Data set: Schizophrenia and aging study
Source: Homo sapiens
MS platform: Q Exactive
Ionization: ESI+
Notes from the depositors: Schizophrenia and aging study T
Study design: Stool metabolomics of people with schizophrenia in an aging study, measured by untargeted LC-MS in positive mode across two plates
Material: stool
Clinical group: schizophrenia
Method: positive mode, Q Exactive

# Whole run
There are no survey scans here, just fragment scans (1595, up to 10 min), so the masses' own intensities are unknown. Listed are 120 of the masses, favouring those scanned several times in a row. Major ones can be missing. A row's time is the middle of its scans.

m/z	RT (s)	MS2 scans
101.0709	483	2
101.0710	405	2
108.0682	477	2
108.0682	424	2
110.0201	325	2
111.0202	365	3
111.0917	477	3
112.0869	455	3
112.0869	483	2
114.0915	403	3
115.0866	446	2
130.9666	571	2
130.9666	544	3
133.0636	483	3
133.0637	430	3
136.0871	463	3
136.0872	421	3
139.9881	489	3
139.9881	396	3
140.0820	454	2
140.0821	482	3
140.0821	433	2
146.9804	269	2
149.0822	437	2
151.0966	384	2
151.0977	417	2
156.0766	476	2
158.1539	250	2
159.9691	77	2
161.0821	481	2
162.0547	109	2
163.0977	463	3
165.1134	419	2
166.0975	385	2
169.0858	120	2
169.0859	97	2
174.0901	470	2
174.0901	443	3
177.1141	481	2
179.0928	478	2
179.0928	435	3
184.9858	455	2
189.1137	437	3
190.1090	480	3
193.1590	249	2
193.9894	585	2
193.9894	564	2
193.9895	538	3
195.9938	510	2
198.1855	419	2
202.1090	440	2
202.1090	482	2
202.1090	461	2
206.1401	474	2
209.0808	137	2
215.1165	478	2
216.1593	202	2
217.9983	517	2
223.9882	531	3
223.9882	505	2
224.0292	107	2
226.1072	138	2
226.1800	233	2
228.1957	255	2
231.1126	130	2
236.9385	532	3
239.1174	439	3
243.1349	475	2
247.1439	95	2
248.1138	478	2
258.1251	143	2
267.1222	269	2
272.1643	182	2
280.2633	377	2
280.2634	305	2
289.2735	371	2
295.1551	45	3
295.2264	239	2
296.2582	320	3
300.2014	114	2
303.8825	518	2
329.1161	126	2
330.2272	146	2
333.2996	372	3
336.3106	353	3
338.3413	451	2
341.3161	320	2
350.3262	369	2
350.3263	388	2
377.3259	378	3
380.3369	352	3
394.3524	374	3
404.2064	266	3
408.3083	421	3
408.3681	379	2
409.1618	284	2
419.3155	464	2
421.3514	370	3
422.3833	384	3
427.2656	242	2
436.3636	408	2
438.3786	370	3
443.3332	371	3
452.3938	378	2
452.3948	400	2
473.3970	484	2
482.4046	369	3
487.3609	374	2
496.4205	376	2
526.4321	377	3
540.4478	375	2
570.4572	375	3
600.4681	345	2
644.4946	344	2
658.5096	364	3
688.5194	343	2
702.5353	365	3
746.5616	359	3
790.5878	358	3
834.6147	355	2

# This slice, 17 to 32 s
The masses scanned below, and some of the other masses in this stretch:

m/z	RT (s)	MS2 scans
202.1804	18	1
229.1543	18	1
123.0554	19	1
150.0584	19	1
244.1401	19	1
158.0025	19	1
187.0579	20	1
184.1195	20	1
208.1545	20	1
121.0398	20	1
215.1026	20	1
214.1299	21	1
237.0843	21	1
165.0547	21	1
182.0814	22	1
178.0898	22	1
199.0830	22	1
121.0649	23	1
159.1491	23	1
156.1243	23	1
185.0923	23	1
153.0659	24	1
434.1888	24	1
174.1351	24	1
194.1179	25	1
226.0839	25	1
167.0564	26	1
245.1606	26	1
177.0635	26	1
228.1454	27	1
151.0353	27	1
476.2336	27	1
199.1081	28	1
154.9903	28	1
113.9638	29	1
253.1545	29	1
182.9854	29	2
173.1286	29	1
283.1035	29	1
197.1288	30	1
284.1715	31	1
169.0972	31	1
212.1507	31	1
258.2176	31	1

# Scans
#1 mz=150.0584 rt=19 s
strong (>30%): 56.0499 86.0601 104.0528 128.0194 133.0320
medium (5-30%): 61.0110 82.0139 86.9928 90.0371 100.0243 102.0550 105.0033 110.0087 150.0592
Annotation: [M+H]+ of C5H11NO2S; best candidate, uncertain: Methionine, CSCCC(N)C(=O)O. Confidence 0.56. Class: Carboxylic acids and derivatives.
Chance of each structure for C5H11NO2S [M+H]+:
  Methionine, CSCCC(N)C(=O)O 0.56
  not listed 0.44
Fragment ions:
  56.0499 C3H6N+ (C2H6O2S lost)
  61.0110 C2H5S+ (C3H7NO2 lost)
  86.0601 C4H8NO+ (CH4OS lost)
  90.0371 C3H8NS+ (C2H4O2 lost)
  102.0550 C4H8NO2+ (CH4S lost)
  104.0528 C4H10NS+ (CH2O2 lost)
  133.0320 C5H9O2S+ (NH3 lost)
  150.0592 precursor

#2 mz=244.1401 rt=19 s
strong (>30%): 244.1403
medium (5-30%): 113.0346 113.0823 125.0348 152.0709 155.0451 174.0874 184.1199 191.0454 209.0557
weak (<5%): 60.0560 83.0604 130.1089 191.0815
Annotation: Formula candidates: C9H18N5O3+, score 0.31. Mass differences fit C2H4O2 to 184.1199. Fragments with one fitting formula: 174.0874 C6H12N3O3+, 155.0451 C6H7N2O3+, 125.0348 C5H5N2O2+, 113.0823 C4H9N4+, 113.0346 C4H5N2O2+, 83.0604 C4H7N2+.

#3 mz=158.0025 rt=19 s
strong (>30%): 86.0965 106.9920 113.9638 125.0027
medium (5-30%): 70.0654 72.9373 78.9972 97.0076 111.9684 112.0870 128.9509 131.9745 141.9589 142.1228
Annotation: Likely inorganic or metal-containing ion. Confidence 0.80.

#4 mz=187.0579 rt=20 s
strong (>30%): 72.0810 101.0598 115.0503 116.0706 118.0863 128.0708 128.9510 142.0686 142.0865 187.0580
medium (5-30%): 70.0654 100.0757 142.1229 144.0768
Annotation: Fragments with one fitting formula: 115.0503 C4H7N2O2+, 101.0598 C5H9O2+.

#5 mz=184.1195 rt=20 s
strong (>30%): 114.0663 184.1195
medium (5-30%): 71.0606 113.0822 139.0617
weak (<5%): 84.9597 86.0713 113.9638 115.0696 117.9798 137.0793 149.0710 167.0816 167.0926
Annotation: Ion C7H14N5O+, likely [M+H]+ of C7H13N5O; structure open. Confidence 0.97.
Fragment ions:
  71.0606 C3H7N2+
  86.0713 C3H8N3+ (C4H6N2O lost)
  113.0822 C4H9N4+ (C3H5NO lost)
  114.0663 C4H8N3O+ (C3H6N2 lost)
  139.0617 C5H7N4O+ (C2H7N lost)
  167.0926 C7H11N4O+ (NH3 lost)
  184.1195 precursor

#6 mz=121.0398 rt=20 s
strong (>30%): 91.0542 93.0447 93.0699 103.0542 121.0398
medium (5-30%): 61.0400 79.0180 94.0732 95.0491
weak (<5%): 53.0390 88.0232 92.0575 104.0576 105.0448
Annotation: The ion is C6H5N2O+.

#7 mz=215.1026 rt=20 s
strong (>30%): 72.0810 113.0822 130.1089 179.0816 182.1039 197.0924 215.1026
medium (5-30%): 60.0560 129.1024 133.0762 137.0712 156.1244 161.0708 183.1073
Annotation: Ion C9H15N2O4+, likely [M+H]+ of C9H14N2O4; structure open.

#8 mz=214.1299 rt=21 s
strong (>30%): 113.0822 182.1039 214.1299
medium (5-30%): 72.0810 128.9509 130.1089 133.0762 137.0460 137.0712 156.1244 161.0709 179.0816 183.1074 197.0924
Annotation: Ion C8H16N5O2+, likely [M+H]+ of C8H15N5O2; structure open. Confidence 0.96.
Fragment ions:
  72.0810 C4H10N+
  113.0822 C4H9N4+
  137.0460 C5H5N4O+
  137.0712 C7H9N2O+ (CH7N3O lost)
  156.1244 C6H14N5+ (C2H2O2 lost)
  182.1039 C7H12N5O+ (CH4O lost)
  214.1299 precursor

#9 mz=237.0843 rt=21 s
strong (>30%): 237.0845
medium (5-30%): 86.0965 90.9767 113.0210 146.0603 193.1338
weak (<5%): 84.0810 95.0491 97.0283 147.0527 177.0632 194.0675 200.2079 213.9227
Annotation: Comes out with scan 7, and together they fit one molecule, C9H14N2O4, as [M+H]+ there and [M+Na]+ here. So this ion is probably C9H14N2NaO4+.
Fragment ions:
  84.0810 C5H10N+
  86.0965 C5H12N+
  95.0491 C6H7O+
  97.0283 C5H5O2+
  113.0210 C3H6NaO3+
  146.0603 C9H8NO+
  147.0527 C6H8N2NaO+ (C3H6O3 lost)
  177.0632 C7H10N2NaO2+ (C2H4O2 lost)
  237.0845 precursor

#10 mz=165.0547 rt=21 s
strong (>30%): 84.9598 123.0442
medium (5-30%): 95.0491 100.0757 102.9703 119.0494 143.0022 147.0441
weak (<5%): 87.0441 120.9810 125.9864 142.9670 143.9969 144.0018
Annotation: The ion is C9H9O3+. Some main peaks are unassigned, so the spectrum may be mixed.

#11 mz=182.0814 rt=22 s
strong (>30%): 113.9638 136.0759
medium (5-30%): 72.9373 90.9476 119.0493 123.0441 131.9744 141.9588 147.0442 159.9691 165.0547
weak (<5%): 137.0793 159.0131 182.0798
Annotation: The ion is C9H12NO3+. Some main peaks are unassigned, so the spectrum may be mixed.

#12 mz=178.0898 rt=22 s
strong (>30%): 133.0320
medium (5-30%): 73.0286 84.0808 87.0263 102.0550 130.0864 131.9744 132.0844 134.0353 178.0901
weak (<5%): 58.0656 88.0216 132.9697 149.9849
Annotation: Ion C7H16NO2S+, likely [M+H]+ of C7H15NO2S; structure open. Confidence 0.97. Class: Carboxylic acids and derivatives.
Chance of each structure for C7H15NO2S [M+H]+:
  2-(dimethylamino)-4-methylsulfanylbutanoic acid, CSCCC(C(=O)O)N(C)C 0.35
  2-(ethylamino)-4-methylsulfanylbutanoic acid, CCNC(CCSC)C(=O)O 0.06
  not listed 0.59
Fragment ions:
  58.0656 C3H8N+
  73.0286 C3H5O2+
  84.0808 C5H10N+ (C2H6O2S lost)
  87.0263 C4H7S+ (C3H9NO2 lost)
  88.0216 C3H6NS+ (C4H10O2 lost)
  102.0550 C4H8NO2+ (C3H8S lost)
  130.0864 C6H12NO2+ (CH4S lost)
  132.0844 C6H14NS+ (CH2O2 lost)
  133.0320 C5H9O2S+ (C2H7N lost)
  178.0901 precursor

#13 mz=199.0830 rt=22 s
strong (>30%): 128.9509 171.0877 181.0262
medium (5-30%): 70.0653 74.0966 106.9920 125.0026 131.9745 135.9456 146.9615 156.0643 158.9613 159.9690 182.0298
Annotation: Ion C7H11N4O3+, likely [M+H]+ of C7H10N4O3; structure open. Some main peaks are unassigned, so the spectrum may be mixed.

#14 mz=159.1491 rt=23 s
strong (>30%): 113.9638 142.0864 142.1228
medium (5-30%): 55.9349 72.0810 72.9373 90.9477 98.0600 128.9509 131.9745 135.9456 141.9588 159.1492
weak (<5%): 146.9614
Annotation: Likely C3:0 Cadaverine, CCC(=O)NCCCCCN (C8H18N2O, [M+H]+). Some main peaks are unassigned, so the spectrum may be mixed.

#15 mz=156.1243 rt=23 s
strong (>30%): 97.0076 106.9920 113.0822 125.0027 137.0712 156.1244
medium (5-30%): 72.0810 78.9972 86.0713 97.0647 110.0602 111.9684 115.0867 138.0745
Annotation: Best ion formula, uncertain: C6H14N5+. Another ion of the same compound would help confirm this. Some main peaks are unassigned, so the spectrum may be mixed.

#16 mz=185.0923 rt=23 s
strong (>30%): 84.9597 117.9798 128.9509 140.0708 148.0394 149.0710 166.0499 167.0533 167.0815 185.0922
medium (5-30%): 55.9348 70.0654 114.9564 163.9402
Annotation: The ion is C8H13N2O3+. A better scan would help confirm this. Some main peaks are unassigned, so the spectrum may be mixed.

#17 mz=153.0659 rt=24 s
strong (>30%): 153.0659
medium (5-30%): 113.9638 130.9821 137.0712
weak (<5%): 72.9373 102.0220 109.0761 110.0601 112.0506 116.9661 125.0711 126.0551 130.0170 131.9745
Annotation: The ion is C7H9N2O2+.

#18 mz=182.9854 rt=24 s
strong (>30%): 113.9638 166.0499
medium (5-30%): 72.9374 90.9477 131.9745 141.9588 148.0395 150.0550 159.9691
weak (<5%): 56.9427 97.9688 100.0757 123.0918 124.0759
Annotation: Likely inorganic or metal-containing ion. Confidence 0.80.

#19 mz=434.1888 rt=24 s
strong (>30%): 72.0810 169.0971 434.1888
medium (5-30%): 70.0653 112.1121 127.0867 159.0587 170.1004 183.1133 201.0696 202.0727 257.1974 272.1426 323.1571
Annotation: Ion C17H32N5O4S2+, likely [M+H]+ of C17H31N5O4S2; structure open. Confidence 0.84. Class: Carboxylic acids and derivatives.
Fragment ions:
  70.0653 C4H8N+
  72.0810 C4H10N+
  112.1121 C7H14N+
  127.0867 C6H11N2O+
  159.0587 C6H11N2OS+
  169.0971 C8H13N2O2+
  183.1133 C9H15N2O2+
  257.1974 C12H25N4O2+
  272.1426 C12H22N3O2S+
  323.1571 C12H27N4O2S2+
  434.1888 precursor

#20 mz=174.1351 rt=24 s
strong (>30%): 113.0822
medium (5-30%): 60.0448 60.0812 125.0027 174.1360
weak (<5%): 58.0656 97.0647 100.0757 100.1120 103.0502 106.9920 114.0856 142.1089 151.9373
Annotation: Formula candidates: C6H16N5O+, score 0.14. Fragments with one fitting formula: 113.0822 C4H9N4+.

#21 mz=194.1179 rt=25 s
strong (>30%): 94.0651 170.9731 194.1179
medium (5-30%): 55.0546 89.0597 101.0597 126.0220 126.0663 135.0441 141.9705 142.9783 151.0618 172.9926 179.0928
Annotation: Best ion formula, uncertain: C11H16NO2+. A better scan would help confirm this.

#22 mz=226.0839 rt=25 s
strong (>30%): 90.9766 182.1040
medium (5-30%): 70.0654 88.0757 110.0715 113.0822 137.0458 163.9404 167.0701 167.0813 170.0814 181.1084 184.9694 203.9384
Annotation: Best ion formula, uncertain: C12H13NNaO2+. Another ion of the same compound would help confirm this. Some main peaks are unassigned, so the spectrum may be mixed.

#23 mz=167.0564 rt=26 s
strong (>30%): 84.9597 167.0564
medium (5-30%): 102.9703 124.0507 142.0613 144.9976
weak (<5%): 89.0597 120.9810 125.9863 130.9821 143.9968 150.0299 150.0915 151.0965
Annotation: Ion C6H7N4O2+, likely [M+H]+ of C6H6N4O2; structure open.

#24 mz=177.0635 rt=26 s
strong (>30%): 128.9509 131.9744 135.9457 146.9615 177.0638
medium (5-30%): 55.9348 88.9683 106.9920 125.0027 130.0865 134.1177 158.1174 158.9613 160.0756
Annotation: The ion is C7H10N2NaO2+. Another ion of the same compound would help confirm this. Some main peaks are unassigned, so the spectrum may be mixed.

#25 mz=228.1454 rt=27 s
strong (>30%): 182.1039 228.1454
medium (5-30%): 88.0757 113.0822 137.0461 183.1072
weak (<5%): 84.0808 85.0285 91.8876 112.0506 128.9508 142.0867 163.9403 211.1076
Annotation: Formula candidates: C9H18N5O2+, score 0.39. Mass differences fit C2H6O to 182.1039. Fragments with one fitting formula: 113.0822 C4H9N4+.

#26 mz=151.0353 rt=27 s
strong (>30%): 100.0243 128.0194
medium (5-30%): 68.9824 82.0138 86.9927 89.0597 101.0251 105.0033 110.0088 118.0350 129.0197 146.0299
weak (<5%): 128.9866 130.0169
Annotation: Probably not a sample metabolite as such: magnesium adduct ion, MgC5H7N2O2+. Confidence 0.79.

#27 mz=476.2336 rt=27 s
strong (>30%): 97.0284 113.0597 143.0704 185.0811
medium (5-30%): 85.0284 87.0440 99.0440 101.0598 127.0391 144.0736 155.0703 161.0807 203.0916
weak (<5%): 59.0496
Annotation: Ion C18H38NO13+, likely [M+NH4]+ of C18H34O13; structure open. Confidence 0.88.
Fragment ions:
  59.0496 C3H7O+
  85.0284 C4H5O2+
  87.0440 C4H7O2+
  97.0284 C5H5O2+
  99.0440 C5H7O2+
  101.0598 C5H9O2+
  113.0597 C6H9O2+
  127.0391 C6H7O3+
  143.0704 C7H11O3+
  155.0703 C8H11O3+
  161.0807 C7H13O4+
  185.0811 C9H13O4+
  203.0916 C9H15O5+

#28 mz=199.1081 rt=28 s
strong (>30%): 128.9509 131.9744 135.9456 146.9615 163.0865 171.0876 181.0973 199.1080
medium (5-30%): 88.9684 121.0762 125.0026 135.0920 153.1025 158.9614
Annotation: Ion C9H15N2O3+, likely [M+H]+ of C9H14N2O3; structure open. Some main peaks are unassigned, so the spectrum may be mixed.

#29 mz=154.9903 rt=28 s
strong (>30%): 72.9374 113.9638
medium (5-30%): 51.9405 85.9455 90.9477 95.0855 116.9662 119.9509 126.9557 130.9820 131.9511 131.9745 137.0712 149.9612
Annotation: Likely inorganic or metal-containing ion. Confidence 0.80.

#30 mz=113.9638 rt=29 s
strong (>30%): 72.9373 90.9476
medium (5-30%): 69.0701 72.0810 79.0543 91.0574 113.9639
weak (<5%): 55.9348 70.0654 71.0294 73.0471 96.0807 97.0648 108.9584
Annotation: Probably not a sample metabolite as such: iron adduct ion, FeC2H4NO+. Confidence 0.97.

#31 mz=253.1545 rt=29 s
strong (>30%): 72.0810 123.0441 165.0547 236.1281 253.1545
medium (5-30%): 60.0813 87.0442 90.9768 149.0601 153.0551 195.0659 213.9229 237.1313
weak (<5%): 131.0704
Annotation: Likely N-(4-aminobutyl)-3-(3,4-dihydroxyphenyl)propanimidic acid, NCCCCNC(=O)CCc1ccc(O)c(O)c1 (C13H20N2O3, [M+H]+). Confidence 0.73. Class: Phenols.
Chance of each structure for C13H20N2O3 [M+H]+:
  N-(4-aminobutyl)-3-(3,4-dihydroxyphenyl)propanimidic acid, NCCCCNC(=O)CCc1ccc(O)c(O)c1 0.73
  not listed 0.27
Fragment ions:
  60.0813 C3H10N+
  72.0810 C4H10N+ (piece *CCCCN)
  87.0442 C4H7O2+
  123.0441 C7H7O2+ (piece *Cc1ccc(O)c(O)c1)
  131.0704 C6H11O3+
  149.0601 C9H9O2+
  153.0551 C8H9O3+
  165.0547 C9H9O3+ (piece *C(=O)CCc1ccc(O)c(O)c1)
  236.1281 C13H18NO3+ (NH3 lost)
  253.1545 precursor

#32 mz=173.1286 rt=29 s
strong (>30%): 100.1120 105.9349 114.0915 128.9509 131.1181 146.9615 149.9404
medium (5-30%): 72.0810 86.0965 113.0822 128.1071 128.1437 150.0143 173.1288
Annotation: [M+H]+ of C8H16N2O2; best candidate, uncertain: N-(4-acetamidobutyl)acetamide, CC(=O)NCCCCNC(C)=O. Some main peaks are unassigned, so the spectrum may be mixed.

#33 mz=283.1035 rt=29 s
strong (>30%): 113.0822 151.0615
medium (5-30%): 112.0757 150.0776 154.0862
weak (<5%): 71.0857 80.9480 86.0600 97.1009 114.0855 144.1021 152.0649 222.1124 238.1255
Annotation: Ion C11H15N4O5+, likely [M+H]+ of C11H14N4O5; structure open. Another ion of the same compound would help confirm this. Confidence 0.81.
Fragment ions:
  112.0757 C6H10NO+
  113.0822 C4H9N4+
  151.0615 C6H7N4O+
  154.0862 C8H12NO2+

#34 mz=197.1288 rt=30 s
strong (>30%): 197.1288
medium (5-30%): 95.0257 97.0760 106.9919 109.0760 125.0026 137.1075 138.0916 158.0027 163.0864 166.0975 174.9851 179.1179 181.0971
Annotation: Ion C10H17N2O2+, likely [M+H]+ of C10H16N2O2; structure open. A better scan would help confirm this. Confidence 0.71.
Fragment ions:
  97.0760 C5H9N2+
  109.0760 C6H9N2+ (C4H8O2 lost)
  137.1075 C8H13N2+ (C2H4O2 lost)
  138.0916 C8H12NO+ (C2H5NO lost)
  163.0864 C9H11N2O+
  179.1179 C10H15N2O+ (H2O lost)
  181.0971 C9H13N2O2+ (CH4 lost)
  197.1288 precursor

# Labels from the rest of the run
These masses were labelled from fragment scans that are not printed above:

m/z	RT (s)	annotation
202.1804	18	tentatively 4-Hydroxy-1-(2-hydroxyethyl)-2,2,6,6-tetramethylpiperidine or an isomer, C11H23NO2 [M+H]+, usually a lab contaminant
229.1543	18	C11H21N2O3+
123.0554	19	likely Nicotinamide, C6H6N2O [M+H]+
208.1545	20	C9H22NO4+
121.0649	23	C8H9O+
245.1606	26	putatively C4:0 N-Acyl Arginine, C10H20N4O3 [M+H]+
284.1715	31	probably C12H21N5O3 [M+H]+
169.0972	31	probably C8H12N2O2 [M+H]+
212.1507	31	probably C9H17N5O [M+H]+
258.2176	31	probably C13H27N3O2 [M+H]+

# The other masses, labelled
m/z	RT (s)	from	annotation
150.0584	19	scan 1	tentatively Methionine, C5H11NO2S [M+H]+
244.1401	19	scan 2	unassigned
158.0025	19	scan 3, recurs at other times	probably an inorganic or metal-containing ion (perhaps background, or a peak's tail)
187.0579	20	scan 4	unassigned
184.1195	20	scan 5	probably C7H13N5O [M+H]+
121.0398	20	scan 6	probably C6H5N2O+
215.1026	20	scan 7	probably C9H14N2O4 [M+H]+
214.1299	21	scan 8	probably C8H15N5O2 [M+H]+
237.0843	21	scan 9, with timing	probably [M+Na]+ of the molecule that gives 215.1026 (C9H14N2O4)
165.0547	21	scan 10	probably C9H9O3+ (the spectrum may be mixed)
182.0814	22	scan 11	probably C9H12NO3+ (the spectrum may be mixed)
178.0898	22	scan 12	probably C7H15NO2S [M+H]+
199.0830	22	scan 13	probably C7H10N4O3 [M+H]+ (the spectrum may be mixed)
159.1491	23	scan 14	likely C3:0 Cadaverine, C8H18N2O [M+H]+ (the spectrum may be mixed)
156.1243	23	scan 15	tentatively C6H14N5+ (the spectrum may be mixed)
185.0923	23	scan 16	probably C8H13N2O3+ (the spectrum may be mixed)
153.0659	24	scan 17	probably C7H9N2O2+
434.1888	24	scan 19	probably C17H31N5O4S2 [M+H]+
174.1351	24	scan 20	unassigned
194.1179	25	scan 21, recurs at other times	tentatively C11H16NO2+ (perhaps background, or a peak's tail)
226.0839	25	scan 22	tentatively C12H13NNaO2+ (the spectrum may be mixed)
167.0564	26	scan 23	probably C6H6N4O2 [M+H]+
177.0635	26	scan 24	probably C7H10N2NaO2+ (the spectrum may be mixed)
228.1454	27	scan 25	unassigned
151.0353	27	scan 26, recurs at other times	probably a magnesium adduct ion (perhaps background, or a peak's tail)
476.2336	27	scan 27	probably C18H34O13 [M+NH4]+
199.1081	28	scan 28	probably C9H14N2O3 [M+H]+ (the spectrum may be mixed)
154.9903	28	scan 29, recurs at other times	probably an inorganic or metal-containing ion (perhaps background, or a peak's tail)
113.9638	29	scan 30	probably an iron adduct ion
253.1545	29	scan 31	likely N-(4-aminobutyl)-3-(3,4-dihydroxyphenyl)propanimidic acid, C13H20N2O3 [M+H]+
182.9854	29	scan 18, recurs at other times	probably an inorganic or metal-containing ion (perhaps background, or a peak's tail)
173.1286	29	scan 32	tentatively N-(4-acetamidobutyl)acetamide, C8H16N2O2 [M+H]+ (the spectrum may be mixed)
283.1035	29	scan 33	probably C11H14N4O5 [M+H]+
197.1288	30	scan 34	probably C10H16N2O2 [M+H]+

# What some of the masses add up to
- At 20 s, 2 masses probably come from one molecule, C9H14N2O4: 215.1026 [M+H]+ and 237.0843 [M+Na]+.